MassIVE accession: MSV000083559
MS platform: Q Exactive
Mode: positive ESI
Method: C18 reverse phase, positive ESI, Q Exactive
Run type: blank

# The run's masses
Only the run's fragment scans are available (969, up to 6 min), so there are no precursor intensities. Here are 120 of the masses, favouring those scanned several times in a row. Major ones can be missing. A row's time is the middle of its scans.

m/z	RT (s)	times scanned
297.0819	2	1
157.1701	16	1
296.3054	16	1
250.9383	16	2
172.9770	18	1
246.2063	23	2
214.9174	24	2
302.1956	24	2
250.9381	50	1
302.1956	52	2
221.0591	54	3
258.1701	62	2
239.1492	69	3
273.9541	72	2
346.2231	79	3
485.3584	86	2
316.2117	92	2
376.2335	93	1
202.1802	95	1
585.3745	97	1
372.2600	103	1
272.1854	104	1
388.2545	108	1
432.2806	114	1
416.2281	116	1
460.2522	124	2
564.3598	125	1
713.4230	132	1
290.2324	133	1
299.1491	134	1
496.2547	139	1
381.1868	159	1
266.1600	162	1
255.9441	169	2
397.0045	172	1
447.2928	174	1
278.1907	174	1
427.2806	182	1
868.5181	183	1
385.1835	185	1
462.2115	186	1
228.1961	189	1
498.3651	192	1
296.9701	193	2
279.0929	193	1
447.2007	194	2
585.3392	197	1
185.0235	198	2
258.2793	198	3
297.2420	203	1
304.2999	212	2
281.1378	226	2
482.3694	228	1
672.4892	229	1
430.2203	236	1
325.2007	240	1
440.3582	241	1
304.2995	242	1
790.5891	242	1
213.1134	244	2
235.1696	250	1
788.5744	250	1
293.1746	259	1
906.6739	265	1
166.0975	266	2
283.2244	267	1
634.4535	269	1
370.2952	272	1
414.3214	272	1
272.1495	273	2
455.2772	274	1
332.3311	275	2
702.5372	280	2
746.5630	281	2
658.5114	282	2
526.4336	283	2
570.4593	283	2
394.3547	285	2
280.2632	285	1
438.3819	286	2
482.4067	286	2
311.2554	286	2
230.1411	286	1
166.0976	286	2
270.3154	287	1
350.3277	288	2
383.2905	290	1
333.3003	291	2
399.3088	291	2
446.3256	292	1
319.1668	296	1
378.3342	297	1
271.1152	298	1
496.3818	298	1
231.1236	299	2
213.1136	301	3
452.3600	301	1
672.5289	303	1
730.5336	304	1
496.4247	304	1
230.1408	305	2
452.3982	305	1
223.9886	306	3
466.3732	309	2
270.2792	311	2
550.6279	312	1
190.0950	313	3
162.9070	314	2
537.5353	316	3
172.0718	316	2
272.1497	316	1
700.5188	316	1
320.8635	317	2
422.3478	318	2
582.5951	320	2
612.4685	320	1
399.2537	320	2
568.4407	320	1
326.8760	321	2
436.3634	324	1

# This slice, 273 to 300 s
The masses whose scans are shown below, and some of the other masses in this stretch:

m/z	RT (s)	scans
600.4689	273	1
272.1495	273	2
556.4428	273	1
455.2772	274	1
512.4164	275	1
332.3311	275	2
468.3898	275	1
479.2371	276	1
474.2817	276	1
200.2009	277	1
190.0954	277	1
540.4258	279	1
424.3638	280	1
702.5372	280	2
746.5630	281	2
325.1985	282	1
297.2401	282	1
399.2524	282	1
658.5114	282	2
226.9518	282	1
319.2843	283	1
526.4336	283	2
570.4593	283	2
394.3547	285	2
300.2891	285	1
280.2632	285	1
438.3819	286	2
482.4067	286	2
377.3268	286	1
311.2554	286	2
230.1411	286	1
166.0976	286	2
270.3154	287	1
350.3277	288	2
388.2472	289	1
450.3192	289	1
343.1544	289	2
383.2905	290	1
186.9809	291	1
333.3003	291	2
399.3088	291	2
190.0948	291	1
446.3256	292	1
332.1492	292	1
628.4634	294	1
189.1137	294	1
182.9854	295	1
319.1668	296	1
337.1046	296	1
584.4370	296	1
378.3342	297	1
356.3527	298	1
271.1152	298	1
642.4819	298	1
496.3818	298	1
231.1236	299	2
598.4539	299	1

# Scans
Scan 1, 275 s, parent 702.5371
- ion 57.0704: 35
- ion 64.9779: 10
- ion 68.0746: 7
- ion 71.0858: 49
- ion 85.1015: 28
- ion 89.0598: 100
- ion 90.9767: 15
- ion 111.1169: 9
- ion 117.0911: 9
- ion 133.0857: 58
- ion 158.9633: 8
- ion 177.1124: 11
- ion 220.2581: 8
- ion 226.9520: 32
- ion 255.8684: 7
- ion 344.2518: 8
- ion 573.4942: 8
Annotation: C35H76NO12+; most likely C35H72O12 as [M+NH4]+. No structure assigned. Class: Organooxygen compounds.
Fragment ions: 177.1124 C8H17O4+; 133.0857 C6H13O3+; 117.0911 C6H13O2+; 111.1169 C8H15+; 89.0598 C4H9O2+; 85.1015 C6H13+; 71.0858 C5H11+; 57.0704 C4H9+

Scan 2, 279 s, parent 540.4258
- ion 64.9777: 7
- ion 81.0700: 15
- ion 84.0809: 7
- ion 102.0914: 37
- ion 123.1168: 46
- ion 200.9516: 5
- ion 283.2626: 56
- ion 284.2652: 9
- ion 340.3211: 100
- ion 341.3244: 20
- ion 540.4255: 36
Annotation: C31H58NO6+; most likely C31H57NO6 as [M+H]+. No structure assigned.
Fragment ions: 540.4255 precursor; 340.3211 C21H42NO2+; 283.2626 C18H35O2+; 123.1168 C9H15+; 102.0914 C5H12NO+; 84.0809 C5H10N+; 81.0700 C6H9+
Candidates for C31H57NO6 [M+H]+, with the chance of each: 23% CCCCCCCCCCCCCCCC(=O)OCCN1C(C)(C)CC(OC(=O)CCC(=O)O)CC1(C)C (in silico); 77% not listed

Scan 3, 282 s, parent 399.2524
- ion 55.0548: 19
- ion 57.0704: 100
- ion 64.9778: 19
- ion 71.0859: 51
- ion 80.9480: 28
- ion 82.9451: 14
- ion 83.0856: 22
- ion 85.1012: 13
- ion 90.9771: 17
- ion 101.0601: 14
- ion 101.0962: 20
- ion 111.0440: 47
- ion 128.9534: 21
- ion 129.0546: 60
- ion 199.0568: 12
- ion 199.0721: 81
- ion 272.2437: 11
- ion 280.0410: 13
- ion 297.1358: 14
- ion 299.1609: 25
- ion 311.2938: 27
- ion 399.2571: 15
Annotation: [M+H]+ of C18H39O7P: Tri(butoxyethyl)phosphate, CCCCOCCOP(=O)(OCCOCCCC)OCCOCCCC.
Fragment ions: 299.1609 C12H28O6P+ (*OP(=O)(OCCOCCCC)OCCOCCCC); 199.0721 C6H16O5P+; 129.0546 C6H9O3+; 111.0440 C6H7O2+; 101.0962 C6H13O+ (*CCOCCCC); 101.0601 C5H9O2+; 85.1012 C6H13+; 83.0856 C6H11+; 71.0859 C5H11+; 57.0704 C4H9+ (*CCCC); 55.0548 C4H7+
Candidates for C18H39O7P [M+H]+, with the chance of each: 95% Tri(butoxyethyl)phosphate, CCCCOCCOP(=O)(OCCOCCCC)OCCOCCCC; 5% not listed

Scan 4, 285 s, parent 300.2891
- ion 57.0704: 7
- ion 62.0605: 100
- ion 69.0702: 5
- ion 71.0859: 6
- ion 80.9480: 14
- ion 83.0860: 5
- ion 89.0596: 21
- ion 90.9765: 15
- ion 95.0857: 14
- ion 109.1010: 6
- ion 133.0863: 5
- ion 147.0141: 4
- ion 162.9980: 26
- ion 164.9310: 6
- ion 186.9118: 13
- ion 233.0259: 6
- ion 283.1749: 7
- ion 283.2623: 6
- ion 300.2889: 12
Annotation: Level 3: NAE 16:0 | C18H37NO2 | [M+H]+.
Fragment ions: 300.2889 precursor; 283.2623 C18H35O2+ (NH3 lost); 109.1010 C8H13+; 95.0857 C7H11+; 83.0860 C6H11+; 71.0859 C5H11+; 69.0702 C5H9+; 62.0605 C2H8NO+; 57.0704 C4H9+

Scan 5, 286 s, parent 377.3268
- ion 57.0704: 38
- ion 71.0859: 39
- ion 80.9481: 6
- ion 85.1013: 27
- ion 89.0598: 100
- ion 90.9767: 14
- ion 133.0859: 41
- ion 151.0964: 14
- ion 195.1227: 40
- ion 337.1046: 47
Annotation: [M+H]+ of C21H44O5; a weak lead is 2-[2-[2-(2-tridecoxyethoxy)ethoxy]ethoxy]ethanol, CCCCCCCCCCCCCOCCOCCOCCOCCO or something close to it. Class: Organooxygen compounds.
Fragment ions: 195.1227 C8H19O5+; 151.0964 C6H15O4+; 85.1013 C6H13+; 71.0859 C5H11+; 57.0704 C4H9+

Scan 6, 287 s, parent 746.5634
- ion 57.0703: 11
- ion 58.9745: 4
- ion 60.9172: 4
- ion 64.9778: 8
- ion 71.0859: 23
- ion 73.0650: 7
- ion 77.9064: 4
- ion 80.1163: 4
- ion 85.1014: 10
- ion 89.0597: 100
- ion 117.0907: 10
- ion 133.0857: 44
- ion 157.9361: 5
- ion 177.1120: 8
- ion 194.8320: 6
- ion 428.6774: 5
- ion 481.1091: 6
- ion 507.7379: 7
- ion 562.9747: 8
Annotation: C37H80NO13+; most likely C37H76O13 as [M+NH4]+. No structure assigned.
Fragment ions: 177.1120 C8H17O4+; 133.0857 C6H13O3+; 117.0907 C6H13O2+; 89.0597 C4H9O2+; 85.1014 C6H13+; 73.0650 C4H9O+; 71.0859 C5H11+; 57.0703 C4H9+

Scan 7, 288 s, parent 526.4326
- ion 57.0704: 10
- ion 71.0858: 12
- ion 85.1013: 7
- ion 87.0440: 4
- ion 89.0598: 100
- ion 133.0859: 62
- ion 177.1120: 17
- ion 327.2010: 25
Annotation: C27H60NO8+; most likely C27H56O8 as [M+NH4]+. No structure assigned.
Fragment ions: 327.2010 C14H31O8+; 87.0440 C4H7O2+; 85.1013 C6H13+; 71.0858 C5H11+; 57.0704 C4H9+
Candidates for C27H56O8 [M+NH4]+, with the chance of each: 19% CCCCCCCCCCCCCOCCOCCOCCOCCOCCOCCOCCO; 10% CCCCCCCCCCCC(C)OCCOCCOCCOCCOCCOCCOCCO (in silico); 71% not listed

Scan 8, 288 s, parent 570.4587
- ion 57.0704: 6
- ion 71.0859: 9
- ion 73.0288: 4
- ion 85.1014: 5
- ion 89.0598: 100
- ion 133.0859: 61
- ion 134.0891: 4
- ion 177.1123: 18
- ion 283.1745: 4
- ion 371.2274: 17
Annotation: C29H64NO9+; most likely C29H60O9 as [M+NH4]+. No structure assigned.
Fragment ions: 371.2274 C16H35O9+; 283.1745 C12H27O7+; 177.1123 C8H17O4+; 133.0859 C6H13O3+; 89.0598 C4H9O2+; 85.1014 C6H13+; 73.0288 C3H5O2+; 71.0859 C5H11+; 57.0704 C4H9+
Candidates for C29H60O9 [M+NH4]+, with the chance of each: 26% CCCCCCCCCCCC(C)OCCOCCOCCOCCOCCOCCOCCOCCO; 14% CCCCCCCCCCCCCOCCOCCOCCOCCOCCOCCOCCOCCO; 4% CCCCCCCCCCC(CC)OCCOCCOCCOCCOCCOCCOCCOCCO (in silico); 3% CCCCCCC(CCCCCC)OCCOCCOCCOCCOCCOCCOCCOCCO (in silico); 53% not listed

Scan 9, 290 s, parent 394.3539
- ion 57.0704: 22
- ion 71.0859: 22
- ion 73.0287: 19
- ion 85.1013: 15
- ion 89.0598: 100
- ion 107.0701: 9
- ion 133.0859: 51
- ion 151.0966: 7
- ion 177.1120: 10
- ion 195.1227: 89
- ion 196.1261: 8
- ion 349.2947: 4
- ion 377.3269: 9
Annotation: Comes out with scan 5, and the two masses fit one molecule, C21H44O5, as [M+H]+ there and [M+NH4]+ here. That would make the ion C21H48NO5+.
Fragment ions: 377.3269 C21H45O5+ (NH3 lost); 349.2947 C19H41O5+ (C2H7N lost); 195.1227 C8H19O5+; 151.0966 C6H15O4+; 107.0701 C4H11O3+; 85.1013 C6H13+; 73.0287 C3H5O2+; 71.0859 C5H11+; 57.0704 C4H9+

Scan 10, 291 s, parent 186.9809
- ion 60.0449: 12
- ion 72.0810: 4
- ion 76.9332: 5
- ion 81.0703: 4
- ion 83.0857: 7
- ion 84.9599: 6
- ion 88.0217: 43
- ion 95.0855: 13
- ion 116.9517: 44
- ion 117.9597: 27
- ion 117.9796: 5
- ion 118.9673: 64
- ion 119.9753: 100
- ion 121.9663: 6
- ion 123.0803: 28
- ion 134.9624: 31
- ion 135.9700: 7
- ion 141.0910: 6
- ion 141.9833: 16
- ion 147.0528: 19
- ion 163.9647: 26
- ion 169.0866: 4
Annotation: Likely inorganic or metal-containing ion.

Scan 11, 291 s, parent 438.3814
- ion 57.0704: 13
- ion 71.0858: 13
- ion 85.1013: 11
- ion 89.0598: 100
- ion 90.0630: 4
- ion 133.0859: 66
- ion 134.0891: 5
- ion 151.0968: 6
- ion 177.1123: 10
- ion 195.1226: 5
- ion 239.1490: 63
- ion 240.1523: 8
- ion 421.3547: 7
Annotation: C23H52NO6+; most likely C23H48O6 as [M+NH4]+. No structure assigned. Class: Organooxygen compounds.
Fragment ions: 421.3547 C23H49O6+ (NH3 lost); 239.1490 C10H23O6+; 195.1226 C8H19O5+; 151.0968 C6H15O4+; 85.1013 C6H13+; 71.0858 C5H11+; 57.0704 C4H9+
Candidates for C23H48O6 [M+NH4]+, with the chance of each: 13% 2-[2-[2-[2-(2-tridecoxyethoxy)ethoxy]ethoxy]ethoxy]ethanol, CCCCCCCCCCCCCOCCOCCOCCOCCOCCO; 8% CCCCCCCCCCCC(C)OCCOCCOCCOCCOCCO (in silico); 3% CCCCCCCC(CCCCC)OCCOCCOCCOCCOCCO; 76% not listed

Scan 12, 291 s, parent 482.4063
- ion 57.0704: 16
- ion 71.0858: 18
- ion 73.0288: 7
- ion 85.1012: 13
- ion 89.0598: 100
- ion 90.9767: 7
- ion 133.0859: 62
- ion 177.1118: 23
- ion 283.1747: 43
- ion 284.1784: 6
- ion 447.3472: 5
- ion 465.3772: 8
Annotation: C25H56NO7+; most likely C25H52O7 as [M+NH4]+. No structure assigned. Class: Organooxygen compounds.
Fragment ions: 465.3772 C25H53O7+ (NH3 lost); 283.1747 C12H27O7+; 85.1012 C6H13+; 73.0288 C3H5O2+; 71.0858 C5H11+; 57.0704 C4H9+
Candidates for C25H52O7 [M+NH4]+, with the chance of each: 28% CCCCCCCCCCCCCOCCOCCOCCOCCOCCOCCO; 6% CCCCCCCCCCCC(C)OCCOCCOCCOCCOCCOCCO (in silico); 66% not listed

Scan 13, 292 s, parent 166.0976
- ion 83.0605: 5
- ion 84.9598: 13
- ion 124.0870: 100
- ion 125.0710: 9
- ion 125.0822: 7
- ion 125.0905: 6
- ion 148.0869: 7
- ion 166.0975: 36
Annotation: Composition C8H12N3O+; not identified further.
Fragment ions: 166.0975 precursor; 148.0869 C8H10N3+ (H2O lost); 125.0710 C6H9N2O+ (C2H3N lost); 124.0870 C6H10N3+ (C2H2O lost); 83.0605 C4H7N2+ (C4H5NO lost)

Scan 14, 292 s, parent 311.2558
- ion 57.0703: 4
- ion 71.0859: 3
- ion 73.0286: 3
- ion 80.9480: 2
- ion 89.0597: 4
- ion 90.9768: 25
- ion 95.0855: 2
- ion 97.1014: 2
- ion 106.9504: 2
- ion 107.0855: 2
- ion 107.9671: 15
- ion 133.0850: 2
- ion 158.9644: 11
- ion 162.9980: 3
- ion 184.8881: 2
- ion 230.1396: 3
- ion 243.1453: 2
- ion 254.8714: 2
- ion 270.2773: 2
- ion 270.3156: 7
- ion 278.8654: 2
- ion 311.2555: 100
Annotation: By mass alone: 107.0855 C8H11+, 97.1014 C7H13+, 95.0855 C7H11+, 89.0597 C4H9O2+, 73.0286 C3H5O2+, 71.0859 C5H11+, 57.0703 C4H9+.

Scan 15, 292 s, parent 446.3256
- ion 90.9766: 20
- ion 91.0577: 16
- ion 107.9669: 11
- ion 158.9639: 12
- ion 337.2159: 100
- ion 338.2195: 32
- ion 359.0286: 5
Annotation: Tentative composition C27H44NO4+. Some main peaks are unassigned, so the spectrum may be mixed.

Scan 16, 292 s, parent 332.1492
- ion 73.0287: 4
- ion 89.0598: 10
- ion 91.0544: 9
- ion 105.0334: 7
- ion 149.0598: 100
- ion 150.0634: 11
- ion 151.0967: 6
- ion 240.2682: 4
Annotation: [M+NH4]+ of C18H18O5; best candidate, uncertain: Diethylene glycol dibenzoate, O=C(OCCOCCOC(=O)c1ccccc1)c1ccccc1. Class: Benzene and substituted derivatives.
Fragment ions: 151.0967 C6H15O4+; 149.0598 C9H9O2+; 105.0334 C7H5O+; 91.0544 C7H7+; 73.0287 C3H5O2+
Candidates for C18H18O5 [M+NH4]+, with the chance of each: 61% Diethylene glycol dibenzoate, O=C(OCCOCCOC(=O)c1ccccc1)c1ccccc1; 39% not listed

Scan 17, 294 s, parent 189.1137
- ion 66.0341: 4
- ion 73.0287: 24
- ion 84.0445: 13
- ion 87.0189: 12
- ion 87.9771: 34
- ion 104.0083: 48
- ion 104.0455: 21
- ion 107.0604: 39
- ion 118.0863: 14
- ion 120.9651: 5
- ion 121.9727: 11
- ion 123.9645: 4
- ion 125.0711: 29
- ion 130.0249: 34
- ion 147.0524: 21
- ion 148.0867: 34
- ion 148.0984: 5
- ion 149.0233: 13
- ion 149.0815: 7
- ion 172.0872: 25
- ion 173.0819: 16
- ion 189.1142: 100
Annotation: Tentative composition C10H13N4+. Some main peaks are unassigned, so the spectrum may be mixed.

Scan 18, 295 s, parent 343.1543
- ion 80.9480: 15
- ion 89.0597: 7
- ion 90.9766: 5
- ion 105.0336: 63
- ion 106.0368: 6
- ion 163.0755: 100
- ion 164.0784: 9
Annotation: [M+H]+ of C20H22O5; best candidate, uncertain: Di(propylene glycol) dibenzoate, CC(COCC(C)OC(=O)c1ccccc1)OC(=O)c1ccccc1.
Fragment ions: 163.0755 C10H11O2+; 105.0336 C7H5O+
Candidates for C20H22O5 [M+H]+, with the chance of each: 60% Di(propylene glycol) dibenzoate, CC(COCC(C)OC(=O)c1ccccc1)OC(=O)c1ccccc1; 11% 2-(2-benzoyloxypropoxy)propyl benzoate, CC(COC(=O)c1ccccc1)OCC(C)OC(=O)c1ccccc1; 10% 3-(3-benzoyloxypropoxy)propyl benzoate, O=C(OCCCOCCCOC(=O)c1ccccc1)c1ccccc1; 9% 2-(1-benzoyloxypropan-2-yloxy)propyl benzoate, CC(COC(=O)c1ccccc1)OC(C)COC(=O)c1ccccc1; 10% not listed

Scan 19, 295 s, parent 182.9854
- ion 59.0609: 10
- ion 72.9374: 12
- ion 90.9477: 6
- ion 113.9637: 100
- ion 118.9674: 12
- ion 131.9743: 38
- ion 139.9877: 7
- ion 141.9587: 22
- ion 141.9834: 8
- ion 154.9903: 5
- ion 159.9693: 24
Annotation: Likely inorganic or metal-containing ion.

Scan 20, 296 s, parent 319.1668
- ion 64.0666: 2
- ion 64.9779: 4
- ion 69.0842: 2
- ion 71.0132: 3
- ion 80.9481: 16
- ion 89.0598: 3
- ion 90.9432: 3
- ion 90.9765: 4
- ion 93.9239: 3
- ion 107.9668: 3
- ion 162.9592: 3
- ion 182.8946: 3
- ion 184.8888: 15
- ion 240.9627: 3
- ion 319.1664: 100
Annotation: By mass alone: 89.0598 C4H9O2+, 71.0132 C3H3O2+. Commonly read as 89.0598 (polyethylene glycol unit), though other structures fit.

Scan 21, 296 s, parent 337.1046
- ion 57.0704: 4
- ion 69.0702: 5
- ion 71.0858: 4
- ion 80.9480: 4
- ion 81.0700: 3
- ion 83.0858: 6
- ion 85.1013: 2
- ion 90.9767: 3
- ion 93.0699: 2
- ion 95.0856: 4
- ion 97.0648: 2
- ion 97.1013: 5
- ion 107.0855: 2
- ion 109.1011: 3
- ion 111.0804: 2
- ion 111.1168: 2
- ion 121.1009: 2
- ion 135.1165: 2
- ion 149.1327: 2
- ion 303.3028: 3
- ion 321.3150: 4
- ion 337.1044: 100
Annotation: Comes out with scan 16, and the two masses fit one molecule, C18H18O5, as [M+NH4]+ there and [M+Na]+ here. That would make the ion C18H18NaO5+.
Fragment ions: 337.1044 precursor; 135.1165 C10H15+; 121.1009 C9H13+; 111.0804 C7H11O+; 109.1011 C8H13+; 107.0855 C8H11+; 97.1013 C7H13+; 97.0648 C6H9O+; 95.0856 C7H11+; 93.0699 C7H9+; 85.1013 C6H13+; 83.0858 C6H11+; 81.0700 C6H9+; 71.0858 C5H11+; 69.0702 C5H9+; 57.0704 C4H9+

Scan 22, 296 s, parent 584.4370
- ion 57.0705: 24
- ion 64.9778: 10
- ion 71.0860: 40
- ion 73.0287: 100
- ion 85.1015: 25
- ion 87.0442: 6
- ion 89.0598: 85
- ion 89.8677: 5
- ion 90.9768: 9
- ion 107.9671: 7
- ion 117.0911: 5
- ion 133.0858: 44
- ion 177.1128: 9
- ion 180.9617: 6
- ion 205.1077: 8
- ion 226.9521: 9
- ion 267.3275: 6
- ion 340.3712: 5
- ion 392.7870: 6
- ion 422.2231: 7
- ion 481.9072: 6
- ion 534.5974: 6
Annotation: C29H62NO10+; most likely C29H58O10 as [M+NH4]+. No structure assigned.
Fragment ions: 205.1077 C9H17O5+; 177.1128 C8H17O4+; 133.0858 C6H13O3+; 117.0911 C6H13O2+; 89.0598 C4H9O2+; 87.0442 C4H7O2+; 85.1015 C6H13+; 73.0287 C3H5O2+; 71.0860 C5H11+; 57.0705 C4H9+
Candidates for C29H58O10 [M+NH4]+, with the chance of each: 7% CCCCCCCCCCCC1OCC(COCCOCCOCCOCCOCCOCCOCCO)O1; 6% CCCCCCCCCCCCOCCOCCOCCOCCOCCOCCOCCOCCOC=O (in silico); 4% CCCCCCCCCCOCCOCCOCCOCCOCCOCCOCCOCCC(=O)OCC; 83% not listed

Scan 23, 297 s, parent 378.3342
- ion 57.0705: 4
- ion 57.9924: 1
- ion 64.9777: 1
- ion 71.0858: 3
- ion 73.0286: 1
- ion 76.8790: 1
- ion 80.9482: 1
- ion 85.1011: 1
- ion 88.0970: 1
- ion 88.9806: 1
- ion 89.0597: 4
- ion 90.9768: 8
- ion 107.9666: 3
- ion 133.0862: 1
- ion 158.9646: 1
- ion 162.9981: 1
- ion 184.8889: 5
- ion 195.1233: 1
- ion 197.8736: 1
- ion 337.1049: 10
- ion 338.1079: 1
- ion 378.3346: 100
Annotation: Composition C22H45NNaO2+; not identified further. This ion alone may not settle the call.

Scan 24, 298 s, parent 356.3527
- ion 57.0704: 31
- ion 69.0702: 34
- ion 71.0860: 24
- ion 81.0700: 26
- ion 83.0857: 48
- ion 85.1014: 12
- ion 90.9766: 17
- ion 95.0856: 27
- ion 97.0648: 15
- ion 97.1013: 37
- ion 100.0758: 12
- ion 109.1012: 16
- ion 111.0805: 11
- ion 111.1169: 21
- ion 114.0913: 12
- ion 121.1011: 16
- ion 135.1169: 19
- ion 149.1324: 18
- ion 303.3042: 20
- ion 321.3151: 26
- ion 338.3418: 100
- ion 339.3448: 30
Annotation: Composition C22H46NO2+; not identified further.
Fragment ions: 338.3418 C22H44NO+ (H2O lost); 321.3151 C22H41O+ (H2O + NH3 lost); 303.3042 C22H39+ (2 H2O + NH3 lost); 149.1324 C11H17+; 135.1169 C10H15+; 121.1011 C9H13+; 114.0913 C6H12NO+; 111.1169 C8H15+; 111.0805 C7H11O+; 109.1012 C8H13+; 100.0758 C5H10NO+; 97.1013 C7H13+; 97.0648 C6H9O+; 95.0856 C7H11+; 85.1014 C6H13+; 83.0857 C6H11+; 81.0700 C6H9+; 71.0860 C5H11+; 69.0702 C5H9+; 57.0704 C4H9+

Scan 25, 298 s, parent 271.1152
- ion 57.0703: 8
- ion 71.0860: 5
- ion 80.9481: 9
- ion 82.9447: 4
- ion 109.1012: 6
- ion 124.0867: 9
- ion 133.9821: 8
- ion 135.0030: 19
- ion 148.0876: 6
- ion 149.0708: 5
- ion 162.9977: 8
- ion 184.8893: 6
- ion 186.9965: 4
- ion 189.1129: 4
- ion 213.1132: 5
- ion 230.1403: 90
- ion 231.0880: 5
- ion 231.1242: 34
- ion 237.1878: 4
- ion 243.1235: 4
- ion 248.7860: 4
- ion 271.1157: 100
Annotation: By mass alone: 124.0867 C6H10N3+, 109.1012 C8H13+, 71.0860 C5H11+, 57.0703 C4H9+.

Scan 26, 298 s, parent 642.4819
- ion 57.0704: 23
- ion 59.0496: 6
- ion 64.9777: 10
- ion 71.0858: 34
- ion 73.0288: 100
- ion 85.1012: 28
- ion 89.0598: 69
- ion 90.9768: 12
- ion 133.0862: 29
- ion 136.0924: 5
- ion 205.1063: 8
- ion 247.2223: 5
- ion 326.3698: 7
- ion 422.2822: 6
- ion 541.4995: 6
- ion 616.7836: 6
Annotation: C32H68NO11+; most likely C32H64O11 as [M+NH4]+. No structure assigned.
Fragment ions: 205.1063 C9H17O5+; 133.0862 C6H13O3+; 89.0598 C4H9O2+; 85.1012 C6H13+; 73.0288 C3H5O2+; 71.0858 C5H11+; 59.0496 C3H7O+; 57.0704 C4H9+
Candidates for C32H64O11 [M+NH4]+, with the chance of each: 15% CCCCCCCCCCCCCOCCOCCOCCOCCOCCOCCOCCOCCOCCOC=O (in silico); 5% CCCCCCCCCCCCCOCCOCCOCCOCCOCCOCCOCCOCCOCCC(=O)O; 80% not listed

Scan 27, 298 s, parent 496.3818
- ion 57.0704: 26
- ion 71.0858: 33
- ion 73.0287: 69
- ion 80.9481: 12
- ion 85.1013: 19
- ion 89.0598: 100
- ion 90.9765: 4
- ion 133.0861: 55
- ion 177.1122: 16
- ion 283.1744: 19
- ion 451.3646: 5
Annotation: C25H54NO8+; most likely C25H50O8 as [M+NH4]+. No structure assigned.
Fragment ions: 451.3646 C24H51O7+ (CH3NO lost); 283.1744 C12H27O7+; 177.1122 C8H17O4+; 133.0861 C6H13O3+; 89.0598 C4H9O2+; 85.1013 C6H13+; 73.0287 C3H5O2+; 71.0858 C5H11+; 57.0704 C4H9+
Candidates for C25H50O8 [M+NH4]+, with the chance of each: 18% CCCCCCCCCCCCOCCOCCOCCOCCOCCOCCOC=O (in silico); 82% not listed

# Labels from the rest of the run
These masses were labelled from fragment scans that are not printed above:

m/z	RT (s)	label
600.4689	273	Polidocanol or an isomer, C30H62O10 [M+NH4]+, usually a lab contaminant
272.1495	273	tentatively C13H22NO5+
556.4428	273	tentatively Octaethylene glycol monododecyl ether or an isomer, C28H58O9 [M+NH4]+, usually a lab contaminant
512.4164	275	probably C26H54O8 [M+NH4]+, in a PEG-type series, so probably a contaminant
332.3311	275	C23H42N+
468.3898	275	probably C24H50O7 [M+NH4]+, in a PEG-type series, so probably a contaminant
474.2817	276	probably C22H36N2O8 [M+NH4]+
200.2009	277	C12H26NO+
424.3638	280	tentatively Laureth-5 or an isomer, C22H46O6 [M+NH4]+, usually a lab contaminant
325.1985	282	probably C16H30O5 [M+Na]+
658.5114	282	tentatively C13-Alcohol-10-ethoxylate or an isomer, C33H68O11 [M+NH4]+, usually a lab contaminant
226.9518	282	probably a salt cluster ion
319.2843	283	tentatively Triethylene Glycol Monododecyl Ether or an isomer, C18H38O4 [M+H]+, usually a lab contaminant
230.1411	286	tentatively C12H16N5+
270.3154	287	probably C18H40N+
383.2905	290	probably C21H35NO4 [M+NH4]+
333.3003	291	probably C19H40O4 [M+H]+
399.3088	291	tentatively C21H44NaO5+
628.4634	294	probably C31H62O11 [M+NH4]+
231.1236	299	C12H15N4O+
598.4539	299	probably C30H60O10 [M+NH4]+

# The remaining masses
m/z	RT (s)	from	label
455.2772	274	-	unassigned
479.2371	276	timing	probably [M+Na]+ of the molecule that gives 474.2817 (C22H36N2O8)
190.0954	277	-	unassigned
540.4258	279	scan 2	probably C31H57NO6 [M+H]+
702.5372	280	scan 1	probably C35H72O12 [M+NH4]+
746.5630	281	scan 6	probably C37H76O13 [M+NH4]+
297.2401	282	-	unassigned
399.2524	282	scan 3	Tri(butoxyethyl)phosphate, C18H39O7P [M+H]+, usually a lab contaminant
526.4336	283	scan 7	probably C27H56O8 [M+NH4]+, in a PEG-type series, so probably a contaminant
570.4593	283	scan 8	probably C29H60O9 [M+NH4]+, in a PEG-type series, so probably a contaminant
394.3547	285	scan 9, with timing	probably [M+NH4]+ of the molecule that gives 377.3268 (C21H44O5), usually a lab contaminant
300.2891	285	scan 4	NAE 16:0, C18H37NO2 [M+H]+
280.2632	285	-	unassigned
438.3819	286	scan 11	probably C23H48O6 [M+NH4]+, in a PEG-type series, so probably a contaminant
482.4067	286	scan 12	probably C25H52O7 [M+NH4]+, in a PEG-type series, so probably a contaminant
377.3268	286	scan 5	tentatively 2-[2-[2-(2-tridecoxyethoxy)ethoxy]ethoxy]ethanol or an isomer, C21H44O5 [M+H]+, usually a lab contaminant
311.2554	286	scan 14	unassigned
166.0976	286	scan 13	C8H12N3O+
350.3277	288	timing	probably [M+NH4]+ of the molecule that gives 333.3003 (C19H40O4)
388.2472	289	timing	probably [M+Na]+ of the molecule that gives 383.2905 (C21H35NO4)
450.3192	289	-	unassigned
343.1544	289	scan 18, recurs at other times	tentatively Di(propylene glycol) dibenzoate, C20H22O5 [M+H]+, usually a lab contaminant (perhaps background, or a peak's tail)
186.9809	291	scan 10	probably an inorganic or metal-containing ion
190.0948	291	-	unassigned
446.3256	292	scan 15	tentatively C27H44NO4+ (the spectrum may be mixed)
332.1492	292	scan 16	tentatively Diethylene glycol dibenzoate, C18H18O5 [M+NH4]+, usually a lab contaminant
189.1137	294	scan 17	tentatively C10H13N4+ (the spectrum may be mixed)
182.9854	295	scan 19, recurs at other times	probably an inorganic or metal-containing ion (perhaps background, or a peak's tail)
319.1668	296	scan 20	unassigned
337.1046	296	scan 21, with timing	probably [M+Na]+ of the molecule that gives 332.1492 (tentatively Diethylene glycol dibenzoate), usually a lab contaminant
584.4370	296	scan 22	probably C29H58O10 [M+NH4]+
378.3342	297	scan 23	probably C22H45NNaO2+
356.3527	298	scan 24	C22H46NO2+
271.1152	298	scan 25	unassigned
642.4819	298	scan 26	probably C32H64O11 [M+NH4]+
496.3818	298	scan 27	probably C25H50O8 [M+NH4]+

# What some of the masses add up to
- At 276 s, 2 masses probably come from one molecule, C22H36N2O8: 474.2817 [M+NH4]+ and 479.2371 [M+Na]+.
- At 286 s, 2 masses probably come from one molecule, tentatively 2-[2-[2-(2-tridecoxyethoxy)ethoxy]ethoxy]ethanol or an isomer (C21H44O5), usually a lab contaminant: 377.3268 [M+H]+ and 394.3547 [M+NH4]+.
- At 290 s, 2 masses probably come from one molecule, C21H35NO4: 383.2905 [M+NH4]+ and 388.2472 [M+Na]+.
- At 291 s, 2 masses probably come from one molecule, C19H40O4: 333.3003 [M+H]+ and 350.3277 [M+NH4]+.
- At 292 s, 2 masses probably come from one molecule, tentatively Diethylene glycol dibenzoate (C18H18O5), usually a lab contaminant: 332.1492 [M+NH4]+ and 337.1046 [M+Na]+.